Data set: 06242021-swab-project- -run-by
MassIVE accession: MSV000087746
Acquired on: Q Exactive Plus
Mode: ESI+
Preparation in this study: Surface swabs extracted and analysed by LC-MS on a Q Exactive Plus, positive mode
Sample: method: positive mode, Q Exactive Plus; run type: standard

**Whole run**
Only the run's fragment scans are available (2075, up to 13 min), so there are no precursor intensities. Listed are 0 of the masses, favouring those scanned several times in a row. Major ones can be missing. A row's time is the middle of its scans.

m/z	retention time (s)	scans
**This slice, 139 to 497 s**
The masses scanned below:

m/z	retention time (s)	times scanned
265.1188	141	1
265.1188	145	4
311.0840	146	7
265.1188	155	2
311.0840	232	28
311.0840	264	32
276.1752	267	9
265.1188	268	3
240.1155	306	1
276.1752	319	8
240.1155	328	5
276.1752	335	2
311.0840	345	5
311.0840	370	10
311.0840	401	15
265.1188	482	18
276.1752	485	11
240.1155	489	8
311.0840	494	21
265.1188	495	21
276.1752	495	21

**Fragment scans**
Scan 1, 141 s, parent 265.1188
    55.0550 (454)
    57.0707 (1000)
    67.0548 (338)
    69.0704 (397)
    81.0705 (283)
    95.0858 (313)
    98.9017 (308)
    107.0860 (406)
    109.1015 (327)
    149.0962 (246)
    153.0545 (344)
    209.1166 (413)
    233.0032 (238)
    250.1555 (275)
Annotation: Ion formula C13H17N2O4+; adduct and structure open.
Annotated peaks: 209.1166: C12H17O3+ (loss of CN2O) | 153.0545: C8H9O3+ | 149.0962: C10H13O+ | 109.1015: C8H13+ | 107.0860: C8H11+ | 95.0858: C7H11+ | 81.0705: C6H9+ | 69.0704: C5H9+ | 67.0548: C5H7+ | 57.0707: C4H9+ | 55.0550: C4H7+

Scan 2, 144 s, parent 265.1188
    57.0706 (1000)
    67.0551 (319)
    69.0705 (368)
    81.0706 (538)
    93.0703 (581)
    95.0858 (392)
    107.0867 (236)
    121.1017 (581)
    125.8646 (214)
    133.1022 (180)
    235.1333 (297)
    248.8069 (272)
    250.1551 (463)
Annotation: Ion formula C13H17N2O4+; adduct and structure open.
Annotated peaks: 133.1022: C10H13+ | 121.1017: C9H13+ | 95.0858: C7H11+ | 93.0703: C7H9+ | 81.0706: C6H9+ | 69.0705: C5H9+ | 67.0551: C5H7+ | 57.0706: C4H9+

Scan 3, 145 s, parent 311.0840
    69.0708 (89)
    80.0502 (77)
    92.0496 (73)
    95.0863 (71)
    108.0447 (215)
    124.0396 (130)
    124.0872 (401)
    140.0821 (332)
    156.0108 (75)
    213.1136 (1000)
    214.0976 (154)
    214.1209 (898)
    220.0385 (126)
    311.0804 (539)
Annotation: C12H15N4O4S+; most likely C12H14N4O4S as [M+H]+. No structure assigned.
Annotated peaks: 311.0804: precursor | 220.0385: C6H10N3O4S+ (loss of C6H5N) | 214.1209: C12H14N4+• | 214.0976: C12H12N3O+ (loss of H3NO3S) | 213.1136: C12H13N4+ (loss of H2O4S) | 156.0108: C6H6NO2S+ | 140.0821: C6H10N3O+ | 124.0872: C6H10N3+ | 124.0396: C6H6NO2+ | 108.0447: C6H6NO+ | 95.0863: C7H11+ | 92.0496: C6H6N+ | 80.0502: C5H6N+ | 69.0708: C5H9+

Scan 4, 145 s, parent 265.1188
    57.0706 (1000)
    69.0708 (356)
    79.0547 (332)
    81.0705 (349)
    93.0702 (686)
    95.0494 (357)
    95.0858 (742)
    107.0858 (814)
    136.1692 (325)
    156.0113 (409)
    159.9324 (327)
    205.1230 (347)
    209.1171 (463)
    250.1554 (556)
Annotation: Ion formula C13H17N2O4+; adduct and structure open.
Annotated peaks: 209.1171: C12H17O3+ (loss of CN2O) | 107.0858: C8H11+ | 95.0858: C7H11+ | 95.0494: C6H7O+ | 93.0702: C7H9+ | 81.0705: C6H9+ | 79.0547: C6H7+ | 69.0708: C5H9+ | 57.0706: C4H9+

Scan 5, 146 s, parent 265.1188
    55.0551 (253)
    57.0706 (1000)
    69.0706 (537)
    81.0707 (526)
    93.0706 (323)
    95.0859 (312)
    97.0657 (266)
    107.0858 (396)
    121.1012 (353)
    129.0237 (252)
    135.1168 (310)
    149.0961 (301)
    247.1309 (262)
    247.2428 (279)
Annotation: Ion formula C13H17N2O4+; adduct and structure open.
Annotated peaks: 149.0961: C10H13O+ | 135.1168: C10H15+ | 121.1012: C9H13+ | 107.0858: C8H11+ | 97.0657: C6H9O+ | 95.0859: C7H11+ | 93.0706: C7H9+ | 81.0707: C6H9+ | 69.0706: C5H9+ | 57.0706: C4H9+ | 55.0551: C4H7+

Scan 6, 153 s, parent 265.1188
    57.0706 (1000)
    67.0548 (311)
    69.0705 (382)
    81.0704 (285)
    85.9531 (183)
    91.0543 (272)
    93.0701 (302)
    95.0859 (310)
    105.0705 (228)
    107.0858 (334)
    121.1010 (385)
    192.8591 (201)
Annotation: Ion formula C13H17N2O4+; adduct and structure open.
Annotated peaks: 121.1010: C9H13+ | 107.0858: C8H11+ | 105.0705: C8H9+ | 95.0859: C7H11+ | 93.0701: C7H9+ | 91.0543: C7H7+ | 81.0704: C6H9+ | 69.0705: C5H9+ | 67.0548: C5H7+ | 57.0706: C4H9+

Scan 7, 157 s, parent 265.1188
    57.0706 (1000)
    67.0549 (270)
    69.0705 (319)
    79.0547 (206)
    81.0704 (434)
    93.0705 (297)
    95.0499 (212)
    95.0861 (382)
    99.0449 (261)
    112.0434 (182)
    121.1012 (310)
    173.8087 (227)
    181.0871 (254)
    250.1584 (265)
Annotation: Ion formula probably C13H17N2O4+.
Annotated peaks: 121.1012: C9H13+ | 99.0449: C5H7O2+ | 95.0861: C7H11+ | 95.0499: C6H7O+ | 93.0705: C7H9+ | 81.0704: C6H9+ | 79.0547: C6H7+ | 69.0705: C5H9+ | 67.0549: C5H7+ | 57.0706: C4H9+

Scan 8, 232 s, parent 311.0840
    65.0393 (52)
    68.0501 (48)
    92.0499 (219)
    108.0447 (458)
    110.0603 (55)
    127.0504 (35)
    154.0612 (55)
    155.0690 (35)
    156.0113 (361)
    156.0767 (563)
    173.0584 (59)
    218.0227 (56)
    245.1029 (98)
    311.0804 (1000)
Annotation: [M+H]+ of C12H14N4O4S; probably Sulfadimethoxine, COc1cc(NS(=O)(=O)c2ccc(N)cc2)nc(OC)n1 or a near isomer.
Candidates for C12H14N4O4S [M+H]+, with the chance of each: Sulfadimethoxine, COc1cc(NS(=O)(=O)c2ccc(N)cc2)nc(OC)n1: 37% | Sulfadoxine, COc1ncnc(NS(=O)(=O)c2ccc(N)cc2)c1OC: 11% | sulphamoprine, COc1cc(OC)nc(NS(=O)(=O)c2ccc(N)cc2)n1: 4% | none of these: 48%
Annotated peaks: 311.0804: precursor | 245.1029: C12H13N4O2+ (loss of H2O2S) | 218.0227: C6H8N3O4S+ (loss of C6H7N) | 173.0584: C9H7N3O+• | 156.0767: C6H10N3O2+ | 156.0113: C6H6NO2S+ | 154.0612: C6H8N3O2+ | 127.0504: C5H7N2O2+ | 110.0603: C6H8NO+ | 108.0447: C6H6NO+ | 92.0499: C6H6N+ | 68.0501: C4H6N+ | 65.0393: C5H5+

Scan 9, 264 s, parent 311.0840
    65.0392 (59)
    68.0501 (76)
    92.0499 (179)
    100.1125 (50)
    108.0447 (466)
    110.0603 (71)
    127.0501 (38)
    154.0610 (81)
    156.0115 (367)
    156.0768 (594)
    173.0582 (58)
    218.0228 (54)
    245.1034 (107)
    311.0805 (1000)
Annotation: [M+H]+ of C12H14N4O4S; probably Sulfadimethoxine, COc1cc(NS(=O)(=O)c2ccc(N)cc2)nc(OC)n1 or a near isomer.
Candidates for C12H14N4O4S [M+H]+, with the chance of each: Sulfadimethoxine, COc1cc(NS(=O)(=O)c2ccc(N)cc2)nc(OC)n1: 37% | Sulfadoxine, COc1ncnc(NS(=O)(=O)c2ccc(N)cc2)c1OC: 11% | sulphamoprine, COc1cc(OC)nc(NS(=O)(=O)c2ccc(N)cc2)n1: 4% | none of these: 48%
Annotated peaks: 311.0805: precursor | 245.1034: C12H13N4O2+ (loss of H2O2S) | 218.0228: C6H8N3O4S+ (loss of C6H7N) | 156.0768: C6H10N3O2+ | 156.0115: C6H6NO2S+ | 154.0610: C6H8N3O2+ | 127.0501: C5H7N2O2+ | 110.0603: C6H8NO+ | 108.0447: C6H6NO+ | 92.0499: C6H6N+ | 68.0501: C4H6N+ | 65.0392: C5H5+

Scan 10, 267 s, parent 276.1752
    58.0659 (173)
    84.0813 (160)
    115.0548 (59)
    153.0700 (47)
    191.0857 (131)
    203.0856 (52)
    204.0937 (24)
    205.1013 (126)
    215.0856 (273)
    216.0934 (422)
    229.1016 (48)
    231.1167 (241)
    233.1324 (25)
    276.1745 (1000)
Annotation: Likely cyclobenzaprine, CN(C)CCC=C1c2ccccc2C=Cc2ccccc21 (C20H21N, [M+H]+). Class: Dibenzocycloheptenes.
Candidates for C20H21N [M+H]+, with the chance of each: cyclobenzaprine, CN(C)CCC=C1c2ccccc2C=Cc2ccccc21: 76% | none of these: 24%
Annotated peaks: 276.1745: precursor | 233.1324: C18H17+ (loss of C2H5N) | 231.1167: C18H15+ (loss of C2H7N) | 216.0934: C17H12+• | 205.1013: C16H13+ from *C=C1c2ccccc2C=Cc2ccccc21 | 203.0856: C16H11+ from *C=C1c2ccccc2C=Cc2ccccc21 | 191.0857: C15H11+ (loss of C5H11N) | 153.0700: C12H9+ | 115.0548: C9H7+ | 84.0813: C5H10N+ | 58.0659: C3H8N+ dimethyliminium

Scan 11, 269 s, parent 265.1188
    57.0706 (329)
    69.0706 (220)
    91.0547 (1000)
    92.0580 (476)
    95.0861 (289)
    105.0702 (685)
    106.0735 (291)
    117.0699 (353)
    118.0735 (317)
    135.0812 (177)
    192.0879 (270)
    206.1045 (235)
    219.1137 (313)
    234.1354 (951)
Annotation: Ion formula probably C13H17N2O4+.
Annotated peaks: 219.1137: C12H15N2O2+ (loss of CH2O2) | 206.1045: C11H14N2O2+• | 135.0812: C9H11O+ | 117.0699: C9H9+ | 105.0702: C8H9+ | 95.0861: C7H11+ | 91.0547: C7H7+ | 69.0706: C5H9+ | 57.0706: C4H9+

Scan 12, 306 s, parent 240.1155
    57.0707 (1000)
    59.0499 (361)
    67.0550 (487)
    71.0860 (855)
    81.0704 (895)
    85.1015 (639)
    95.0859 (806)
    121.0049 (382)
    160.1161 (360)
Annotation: Ion formula probably C13H19ClNO+.
Annotated peaks: 95.0859: C7H11+ | 85.1015: C6H13+ | 81.0704: C6H9+ | 71.0860: C5H11+ | 67.0550: C5H7+ | 59.0499: C3H7O+ | 57.0707: C4H9+

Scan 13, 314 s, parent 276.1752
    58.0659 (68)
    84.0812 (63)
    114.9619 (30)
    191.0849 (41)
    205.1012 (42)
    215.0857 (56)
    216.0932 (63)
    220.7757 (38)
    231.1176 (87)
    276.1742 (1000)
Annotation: Likely cyclobenzaprine, CN(C)CCC=C1c2ccccc2C=Cc2ccccc21 (C20H21N, [M+H]+). Class: Dibenzocycloheptenes.
Candidates for C20H21N [M+H]+, with the chance of each: cyclobenzaprine, CN(C)CCC=C1c2ccccc2C=Cc2ccccc21: 74% | none of these: 26%
Annotated peaks: 276.1742: precursor | 231.1176: C18H15+ (loss of C2H7N) | 216.0932: C17H12+• | 205.1012: C16H13+ from *C=C1c2ccccc2C=Cc2ccccc21 | 191.0849: C15H11+ (loss of C5H11N) | 84.0812: C5H10N+ | 58.0659: C3H8N+ dimethyliminium

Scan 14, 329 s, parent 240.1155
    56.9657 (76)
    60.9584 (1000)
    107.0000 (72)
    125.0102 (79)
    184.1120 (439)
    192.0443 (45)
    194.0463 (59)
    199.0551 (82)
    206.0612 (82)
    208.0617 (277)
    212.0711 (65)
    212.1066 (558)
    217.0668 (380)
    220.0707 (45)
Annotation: Ion formula probably C13H19ClNO+. A better scan would help confirm this. Much of the strong signal is not assigned to this ion.

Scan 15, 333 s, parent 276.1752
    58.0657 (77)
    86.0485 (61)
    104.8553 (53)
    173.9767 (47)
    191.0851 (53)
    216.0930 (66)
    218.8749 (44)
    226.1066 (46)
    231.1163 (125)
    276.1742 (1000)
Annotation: C20H22N+; most likely C20H21N as [M+H]+. No structure assigned.
Candidates for C20H21N [M+H]+, with the chance of each: cyclobenzaprine, CN(C)CCC=C1c2ccccc2C=Cc2ccccc21: 45% | none of these: 55%
Annotated peaks: 276.1742: precursor | 231.1163: C18H15+ (loss of C2H7N) | 216.0930: C17H12+• | 191.0851: C15H11+ (loss of C5H11N) | 58.0657: C3H8N+

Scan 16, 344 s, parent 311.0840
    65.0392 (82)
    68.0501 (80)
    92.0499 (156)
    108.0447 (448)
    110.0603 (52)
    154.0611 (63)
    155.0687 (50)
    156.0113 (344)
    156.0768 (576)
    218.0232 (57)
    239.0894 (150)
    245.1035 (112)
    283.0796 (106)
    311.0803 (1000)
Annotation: [M+H]+ of C12H14N4O4S; probably Sulfadimethoxine, COc1cc(NS(=O)(=O)c2ccc(N)cc2)nc(OC)n1 or a near isomer.
Candidates for C12H14N4O4S [M+H]+, with the chance of each: Sulfadimethoxine, COc1cc(NS(=O)(=O)c2ccc(N)cc2)nc(OC)n1: 36% | Sulfadoxine, COc1ncnc(NS(=O)(=O)c2ccc(N)cc2)c1OC: 11% | sulphamoprine, COc1cc(OC)nc(NS(=O)(=O)c2ccc(N)cc2)n1: 4% | none of these: 49%
Annotated peaks: 311.0803: precursor | 245.1035: C12H13N4O2+ (loss of H2O2S) | 239.0894: C10H13N3O4+• | 218.0232: C6H8N3O4S+ (loss of C6H7N) | 156.0768: C6H10N3O2+ | 156.0113: C6H6NO2S+ | 154.0611: C6H8N3O2+ | 110.0603: C6H8NO+ | 108.0447: C6H6NO+ | 92.0499: C6H6N+ | 68.0501: C4H6N+ | 65.0392: C5H5+

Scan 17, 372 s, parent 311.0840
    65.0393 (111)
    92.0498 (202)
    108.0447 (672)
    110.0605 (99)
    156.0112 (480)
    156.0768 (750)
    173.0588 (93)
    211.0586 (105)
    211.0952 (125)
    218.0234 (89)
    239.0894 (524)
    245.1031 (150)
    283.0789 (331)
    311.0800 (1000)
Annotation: [M+H]+ of C12H14N4O4S; probably Sulfadimethoxine, COc1cc(NS(=O)(=O)c2ccc(N)cc2)nc(OC)n1 or a near isomer.
Candidates for C12H14N4O4S [M+H]+, with the chance of each: Sulfadimethoxine, COc1cc(NS(=O)(=O)c2ccc(N)cc2)nc(OC)n1: 45% | Sulfadoxine, COc1ncnc(NS(=O)(=O)c2ccc(N)cc2)c1OC: 16% | sulphamoprine, COc1cc(OC)nc(NS(=O)(=O)c2ccc(N)cc2)n1: 7% | none of these: 32%
Annotated peaks: 311.0800: precursor | 245.1031: C12H13N4O2+ (loss of H2O2S) | 239.0894: C10H13N3O4+• | 218.0234: C6H8N3O4S+ (loss of C6H7N) | 211.0952: C9H13N3O3+• | 211.0586: C8H9N3O4+• | 173.0588: C9H7N3O+• | 156.0768: C6H10N3O2+ | 156.0112: C6H6NO2S+ | 110.0605: C6H8NO+ | 108.0447: C6H6NO+ | 92.0498: C6H6N+ | 65.0393: C5H5+

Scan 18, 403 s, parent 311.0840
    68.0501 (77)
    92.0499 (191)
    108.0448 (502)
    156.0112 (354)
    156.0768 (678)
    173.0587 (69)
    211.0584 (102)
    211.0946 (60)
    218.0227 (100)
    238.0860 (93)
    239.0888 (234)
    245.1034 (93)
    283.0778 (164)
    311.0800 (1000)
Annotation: Tentatively Sulfadimethoxine, COc1cc(NS(=O)(=O)c2ccc(N)cc2)nc(OC)n1 or a related isomer (C12H14N4O4S, [M+H]+).
Candidates for C12H14N4O4S [M+H]+, with the chance of each: Sulfadimethoxine, COc1cc(NS(=O)(=O)c2ccc(N)cc2)nc(OC)n1: 45% | Sulfadoxine, COc1ncnc(NS(=O)(=O)c2ccc(N)cc2)c1OC: 16% | sulphamoprine, COc1cc(OC)nc(NS(=O)(=O)c2ccc(N)cc2)n1: 7% | none of these: 32%
Annotated peaks: 311.0800: precursor | 245.1034: C12H13N4O2+ (loss of H2O2S) | 218.0227: C6H8N3O4S+ (loss of C6H7N) | 211.0584: C8H9N3O4+• | 173.0587: C9H7N3O+• | 156.0768: C6H10N3O2+ | 156.0112: C6H6NO2S+ | 108.0448: C6H6NO+ | 92.0499: C6H6N+ | 68.0501: C4H6N+

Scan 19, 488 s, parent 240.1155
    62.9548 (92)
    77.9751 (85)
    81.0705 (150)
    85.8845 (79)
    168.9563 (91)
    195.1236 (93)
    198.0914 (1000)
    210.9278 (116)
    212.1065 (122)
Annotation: Ion formula probably C13H19ClNO+. A better scan would help confirm this.

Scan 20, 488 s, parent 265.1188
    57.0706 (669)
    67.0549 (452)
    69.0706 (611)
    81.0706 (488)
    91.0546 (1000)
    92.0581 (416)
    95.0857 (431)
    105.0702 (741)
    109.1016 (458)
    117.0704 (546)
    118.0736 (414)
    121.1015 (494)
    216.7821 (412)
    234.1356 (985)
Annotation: Ion formula probably C13H17N2O4+. A better scan would help confirm this.
Annotated peaks: 121.1015: C9H13+ | 117.0704: C9H9+ | 109.1016: C8H13+ | 105.0702: C8H9+ | 95.0857: C7H11+ | 91.0546: C7H7+ | 81.0706: C6H9+ | 69.0706: C5H9+ | 67.0549: C5H7+ | 57.0706: C4H9+

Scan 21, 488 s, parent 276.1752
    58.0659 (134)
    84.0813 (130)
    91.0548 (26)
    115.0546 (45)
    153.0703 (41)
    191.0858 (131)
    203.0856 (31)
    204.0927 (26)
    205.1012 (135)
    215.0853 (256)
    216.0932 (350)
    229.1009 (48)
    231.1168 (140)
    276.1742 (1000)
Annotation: Likely cyclobenzaprine, CN(C)CCC=C1c2ccccc2C=Cc2ccccc21 (C20H21N, [M+H]+). Class: Dibenzocycloheptenes.
Candidates for C20H21N [M+H]+, with the chance of each: cyclobenzaprine, CN(C)CCC=C1c2ccccc2C=Cc2ccccc21: 76% | none of these: 24%
Annotated peaks: 276.1742: precursor | 231.1168: C18H15+ (loss of C2H7N) | 216.0932: C17H12+• | 205.1012: C16H13+ from *C=C1c2ccccc2C=Cc2ccccc21 | 203.0856: C16H11+ from *C=C1c2ccccc2C=Cc2ccccc21 | 191.0858: C15H11+ (loss of C5H11N) | 153.0703: C12H9+ | 115.0546: C9H7+ | 91.0548: C7H7+ benzyl/tropylium | 84.0813: C5H10N+ | 58.0659: C3H8N+ dimethyliminium

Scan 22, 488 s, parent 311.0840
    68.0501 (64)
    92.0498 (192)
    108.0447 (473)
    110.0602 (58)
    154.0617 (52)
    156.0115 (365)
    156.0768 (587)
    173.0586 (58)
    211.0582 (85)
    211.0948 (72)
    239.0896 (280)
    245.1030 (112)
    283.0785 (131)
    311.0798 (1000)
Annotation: [M+H]+ of C12H14N4O4S; probably Sulfadimethoxine, COc1cc(NS(=O)(=O)c2ccc(N)cc2)nc(OC)n1 or a near isomer.
Candidates for C12H14N4O4S [M+H]+, with the chance of each: Sulfadimethoxine, COc1cc(NS(=O)(=O)c2ccc(N)cc2)nc(OC)n1: 45% | Sulfadoxine, COc1ncnc(NS(=O)(=O)c2ccc(N)cc2)c1OC: 16% | sulphamoprine, COc1cc(OC)nc(NS(=O)(=O)c2ccc(N)cc2)n1: 7% | none of these: 32%
Annotated peaks: 311.0798: precursor | 245.1030: C12H13N4O2+ (loss of H2O2S) | 239.0896: C10H13N3O4+• | 211.0948: C9H13N3O3+• | 211.0582: C8H9N3O4+• | 156.0768: C6H10N3O2+ | 156.0115: C6H6NO2S+ | 154.0617: C6H8N3O2+ | 110.0602: C6H8NO+ | 108.0447: C6H6NO+ | 92.0498: C6H6N+ | 68.0501: C4H6N+

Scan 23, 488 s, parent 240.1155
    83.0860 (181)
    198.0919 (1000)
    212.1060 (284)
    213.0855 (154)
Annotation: Ion formula probably C13H19ClNO+. A better scan would help confirm this.

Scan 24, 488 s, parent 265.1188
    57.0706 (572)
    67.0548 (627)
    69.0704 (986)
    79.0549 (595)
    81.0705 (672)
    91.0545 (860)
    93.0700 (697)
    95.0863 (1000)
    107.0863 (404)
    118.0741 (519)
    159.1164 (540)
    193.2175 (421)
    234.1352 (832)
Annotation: Ion formula probably C13H17N2O4+.
Annotated peaks: 159.1164: C12H15+ | 107.0863: C8H11+ | 95.0863: C7H11+ | 93.0700: C7H9+ | 91.0545: C7H7+ | 81.0705: C6H9+ | 79.0549: C6H7+ | 69.0704: C5H9+ | 67.0548: C5H7+ | 57.0706: C4H9+

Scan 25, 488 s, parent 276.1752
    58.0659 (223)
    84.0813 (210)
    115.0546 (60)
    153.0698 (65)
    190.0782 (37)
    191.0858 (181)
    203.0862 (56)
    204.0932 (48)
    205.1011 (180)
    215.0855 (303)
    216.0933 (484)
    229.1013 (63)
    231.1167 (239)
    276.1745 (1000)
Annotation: Likely cyclobenzaprine, CN(C)CCC=C1c2ccccc2C=Cc2ccccc21 (C20H21N, [M+H]+). Class: Dibenzocycloheptenes.
Candidates for C20H21N [M+H]+, with the chance of each: cyclobenzaprine, CN(C)CCC=C1c2ccccc2C=Cc2ccccc21: 76% | none of these: 24%
Annotated peaks: 276.1745: precursor | 231.1167: C18H15+ (loss of C2H7N) | 216.0933: C17H12+• | 205.1011: C16H13+ from *C=C1c2ccccc2C=Cc2ccccc21 | 203.0862: C16H11+ from *C=C1c2ccccc2C=Cc2ccccc21 | 191.0858: C15H11+ (loss of C5H11N) | 153.0698: C12H9+ | 115.0546: C9H7+ | 84.0813: C5H10N+ | 58.0659: C3H8N+ dimethyliminium

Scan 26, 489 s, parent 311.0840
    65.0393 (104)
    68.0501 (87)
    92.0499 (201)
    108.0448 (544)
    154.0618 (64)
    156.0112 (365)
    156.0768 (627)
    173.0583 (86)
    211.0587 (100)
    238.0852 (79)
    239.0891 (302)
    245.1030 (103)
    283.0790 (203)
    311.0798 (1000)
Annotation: [M+H]+ of C12H14N4O4S; probably Sulfadimethoxine, COc1cc(NS(=O)(=O)c2ccc(N)cc2)nc(OC)n1 or a near isomer.
Candidates for C12H14N4O4S [M+H]+, with the chance of each: Sulfadimethoxine, COc1cc(NS(=O)(=O)c2ccc(N)cc2)nc(OC)n1: 45% | Sulfadoxine, COc1ncnc(NS(=O)(=O)c2ccc(N)cc2)c1OC: 16% | sulphamoprine, COc1cc(OC)nc(NS(=O)(=O)c2ccc(N)cc2)n1: 7% | none of these: 32%
Annotated peaks: 311.0798: precursor | 245.1030: C12H13N4O2+ (loss of H2O2S) | 211.0587: C8H9N3O4+• | 173.0583: C9H7N3O+• | 156.0768: C6H10N3O2+ | 156.0112: C6H6NO2S+ | 154.0618: C6H8N3O2+ | 108.0448: C6H6NO+ | 92.0499: C6H6N+ | 68.0501: C4H6N+ | 65.0393: C5H5+

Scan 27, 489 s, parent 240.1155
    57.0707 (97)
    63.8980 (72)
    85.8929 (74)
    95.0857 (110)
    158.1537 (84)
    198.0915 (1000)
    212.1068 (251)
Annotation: Ion formula probably C13H19ClNO+. A better scan would help confirm this.

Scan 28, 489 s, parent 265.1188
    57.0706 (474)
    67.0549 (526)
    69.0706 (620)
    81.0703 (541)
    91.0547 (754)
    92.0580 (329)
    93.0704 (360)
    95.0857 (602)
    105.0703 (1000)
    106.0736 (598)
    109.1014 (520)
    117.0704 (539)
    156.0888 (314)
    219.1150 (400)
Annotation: Ion formula probably C13H17N2O4+.
Annotated peaks: 117.0704: C9H9+ | 109.1014: C8H13+ | 105.0703: C8H9+ | 95.0857: C7H11+ | 93.0704: C7H9+ | 91.0547: C7H7+ | 81.0703: C6H9+ | 69.0706: C5H9+ | 67.0549: C5H7+ | 57.0706: C4H9+

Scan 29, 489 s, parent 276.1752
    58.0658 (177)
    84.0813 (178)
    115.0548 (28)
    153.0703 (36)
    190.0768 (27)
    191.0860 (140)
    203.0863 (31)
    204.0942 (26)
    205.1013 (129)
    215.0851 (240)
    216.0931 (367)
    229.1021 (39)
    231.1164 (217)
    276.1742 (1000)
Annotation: Likely cyclobenzaprine, CN(C)CCC=C1c2ccccc2C=Cc2ccccc21 (C20H21N, [M+H]+). Class: Dibenzocycloheptenes.
Candidates for C20H21N [M+H]+, with the chance of each: cyclobenzaprine, CN(C)CCC=C1c2ccccc2C=Cc2ccccc21: 76% | none of these: 24%
Annotated peaks: 276.1742: precursor | 231.1164: C18H15+ (loss of C2H7N) | 216.0931: C17H12+• | 205.1013: C16H13+ from *C=C1c2ccccc2C=Cc2ccccc21 | 203.0863: C16H11+ from *C=C1c2ccccc2C=Cc2ccccc21 | 191.0860: C15H11+ (loss of C5H11N) | 153.0703: C12H9+ | 115.0548: C9H7+ | 84.0813: C5H10N+ | 58.0658: C3H8N+ dimethyliminium

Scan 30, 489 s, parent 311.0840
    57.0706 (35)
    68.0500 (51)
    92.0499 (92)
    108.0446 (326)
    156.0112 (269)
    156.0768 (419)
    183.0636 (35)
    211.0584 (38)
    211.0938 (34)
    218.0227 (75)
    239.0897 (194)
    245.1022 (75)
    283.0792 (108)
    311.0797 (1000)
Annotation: [M+H]+ of C12H14N4O4S; probably Sulfadimethoxine, COc1cc(NS(=O)(=O)c2ccc(N)cc2)nc(OC)n1 or a near isomer.
Candidates for C12H14N4O4S [M+H]+, with the chance of each: Sulfadimethoxine, COc1cc(NS(=O)(=O)c2ccc(N)cc2)nc(OC)n1: 45% | Sulfadoxine, COc1ncnc(NS(=O)(=O)c2ccc(N)cc2)c1OC: 16% | sulphamoprine, COc1cc(OC)nc(NS(=O)(=O)c2ccc(N)cc2)n1: 7% | none of these: 32%
Annotated peaks: 311.0797: precursor | 239.0897: C10H13N3O4+• | 218.0227: C6H8N3O4S+ (loss of C6H7N) | 156.0768: C6H10N3O2+ | 156.0112: C6H6NO2S+ | 108.0446: C6H6NO+ | 92.0499: C6H6N+ | 68.0500: C4H6N+ | 57.0706: C4H9+

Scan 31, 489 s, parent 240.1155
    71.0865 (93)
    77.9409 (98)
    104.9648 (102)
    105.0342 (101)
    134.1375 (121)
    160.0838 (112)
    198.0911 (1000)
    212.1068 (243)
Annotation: Ion formula probably C13H19ClNO+. A better scan would help confirm this.

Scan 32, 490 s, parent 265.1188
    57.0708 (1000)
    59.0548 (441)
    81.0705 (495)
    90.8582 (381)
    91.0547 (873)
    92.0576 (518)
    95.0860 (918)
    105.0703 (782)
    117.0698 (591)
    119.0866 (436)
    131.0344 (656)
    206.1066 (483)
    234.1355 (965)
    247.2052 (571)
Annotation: Ion formula probably C13H17N2O4+. A better scan would help confirm this.
Annotated peaks: 131.0344: C5H7O4+ | 117.0698: C9H9+ | 105.0703: C8H9+ | 95.0860: C7H11+ | 91.0547: C7H7+ | 81.0705: C6H9+ | 57.0708: C4H9+

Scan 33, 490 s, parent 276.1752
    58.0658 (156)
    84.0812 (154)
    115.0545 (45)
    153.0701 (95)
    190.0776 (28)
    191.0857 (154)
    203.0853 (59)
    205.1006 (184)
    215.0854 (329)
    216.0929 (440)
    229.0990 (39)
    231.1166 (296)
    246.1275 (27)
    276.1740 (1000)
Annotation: Likely cyclobenzaprine, CN(C)CCC=C1c2ccccc2C=Cc2ccccc21 (C20H21N, [M+H]+). Class: Dibenzocycloheptenes.
Candidates for C20H21N [M+H]+, with the chance of each: cyclobenzaprine, CN(C)CCC=C1c2ccccc2C=Cc2ccccc21: 76% | none of these: 24%
Annotated peaks: 276.1740: precursor | 246.1275: C18H16N+ (loss of C2H6) | 231.1166: C18H15+ (loss of C2H7N) | 216.0929: C17H12+• | 205.1006: C16H13+ from *C=C1c2ccccc2C=Cc2ccccc21 | 203.0853: C16H11+ from *C=C1c2ccccc2C=Cc2ccccc21 | 191.0857: C15H11+ (loss of C5H11N) | 153.0701: C12H9+ | 115.0545: C9H7+ | 84.0812: C5H10N+ | 58.0658: C3H8N+ dimethyliminium

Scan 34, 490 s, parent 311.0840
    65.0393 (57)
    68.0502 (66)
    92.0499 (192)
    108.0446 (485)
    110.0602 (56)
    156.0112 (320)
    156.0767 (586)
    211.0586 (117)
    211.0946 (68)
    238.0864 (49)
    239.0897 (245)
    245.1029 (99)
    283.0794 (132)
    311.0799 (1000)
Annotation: [M+H]+ of C12H14N4O4S; probably Sulfadimethoxine, COc1cc(NS(=O)(=O)c2ccc(N)cc2)nc(OC)n1 or a near isomer.
Candidates for C12H14N4O4S [M+H]+, with the chance of each: Sulfadimethoxine, COc1cc(NS(=O)(=O)c2ccc(N)cc2)nc(OC)n1: 45% | Sulfadoxine, COc1ncnc(NS(=O)(=O)c2ccc(N)cc2)c1OC: 16% | sulphamoprine, COc1cc(OC)nc(NS(=O)(=O)c2ccc(N)cc2)n1: 7% | none of these: 32%
Annotated peaks: 311.0799: precursor | 245.1029: C12H13N4O2+ (loss of H2O2S) | 239.0897: C10H13N3O4+• | 211.0946: C9H13N3O3+• | 211.0586: C8H9N3O4+• | 156.0767: C6H10N3O2+ | 156.0112: C6H6NO2S+ | 110.0602: C6H8NO+ | 108.0446: C6H6NO+ | 92.0499: C6H6N+ | 68.0502: C4H6N+ | 65.0393: C5H5+

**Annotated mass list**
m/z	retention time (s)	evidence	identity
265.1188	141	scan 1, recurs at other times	C13H17N2O4+ (perhaps background, or a peak's tail)
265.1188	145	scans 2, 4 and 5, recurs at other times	C13H17N2O4+ (perhaps background, or a peak's tail)
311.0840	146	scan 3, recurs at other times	probably C12H14N4O4S [M+H]+ (perhaps background, or a peak's tail)
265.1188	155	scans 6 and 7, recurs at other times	C13H17N2O4+ (perhaps background, or a peak's tail)
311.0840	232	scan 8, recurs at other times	likely Sulfadimethoxine or an isomer, C12H14N4O4S [M+H]+, often an added standard (perhaps background, or a peak's tail)
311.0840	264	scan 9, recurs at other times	likely Sulfadimethoxine or an isomer, C12H14N4O4S [M+H]+, often an added standard (perhaps background, or a peak's tail)
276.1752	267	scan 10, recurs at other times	likely cyclobenzaprine, C20H21N [M+H]+ (perhaps background, or a peak's tail)
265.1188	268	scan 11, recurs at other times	tentatively C13H17N2O4+ (perhaps background, or a peak's tail)
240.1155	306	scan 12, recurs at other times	tentatively C13H19ClNO+ (perhaps background, or a peak's tail)
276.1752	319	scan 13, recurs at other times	likely cyclobenzaprine, C20H21N [M+H]+ (perhaps background, or a peak's tail)
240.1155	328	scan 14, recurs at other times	tentatively C13H19ClNO+ (the spectrum may be mixed) (perhaps background, or a peak's tail)
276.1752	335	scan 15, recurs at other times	probably C20H21N [M+H]+ (perhaps background, or a peak's tail)
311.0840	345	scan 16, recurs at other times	likely Sulfadimethoxine or an isomer, C12H14N4O4S [M+H]+, often an added standard (perhaps background, or a peak's tail)
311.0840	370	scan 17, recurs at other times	likely Sulfadimethoxine or an isomer, C12H14N4O4S [M+H]+, often an added standard (perhaps background, or a peak's tail)
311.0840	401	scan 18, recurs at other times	tentatively Sulfadimethoxine or an isomer, C12H14N4O4S [M+H]+, often an added standard (perhaps background, or a peak's tail)
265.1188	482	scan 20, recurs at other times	tentatively C13H17N2O4+ (perhaps background, or a peak's tail)
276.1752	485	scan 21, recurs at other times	likely cyclobenzaprine, C20H21N [M+H]+ (perhaps background, or a peak's tail)
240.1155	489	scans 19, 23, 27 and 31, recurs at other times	tentatively C13H19ClNO+ (perhaps background, or a peak's tail)
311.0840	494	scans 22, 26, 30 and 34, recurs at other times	likely Sulfadimethoxine or an isomer, C12H14N4O4S [M+H]+, often an added standard (perhaps background, or a peak's tail)
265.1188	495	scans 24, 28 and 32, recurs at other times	tentatively C13H17N2O4+ (perhaps background, or a peak's tail)
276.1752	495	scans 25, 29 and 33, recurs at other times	likely cyclobenzaprine, C20H21N [M+H]+ (perhaps background, or a peak's tail)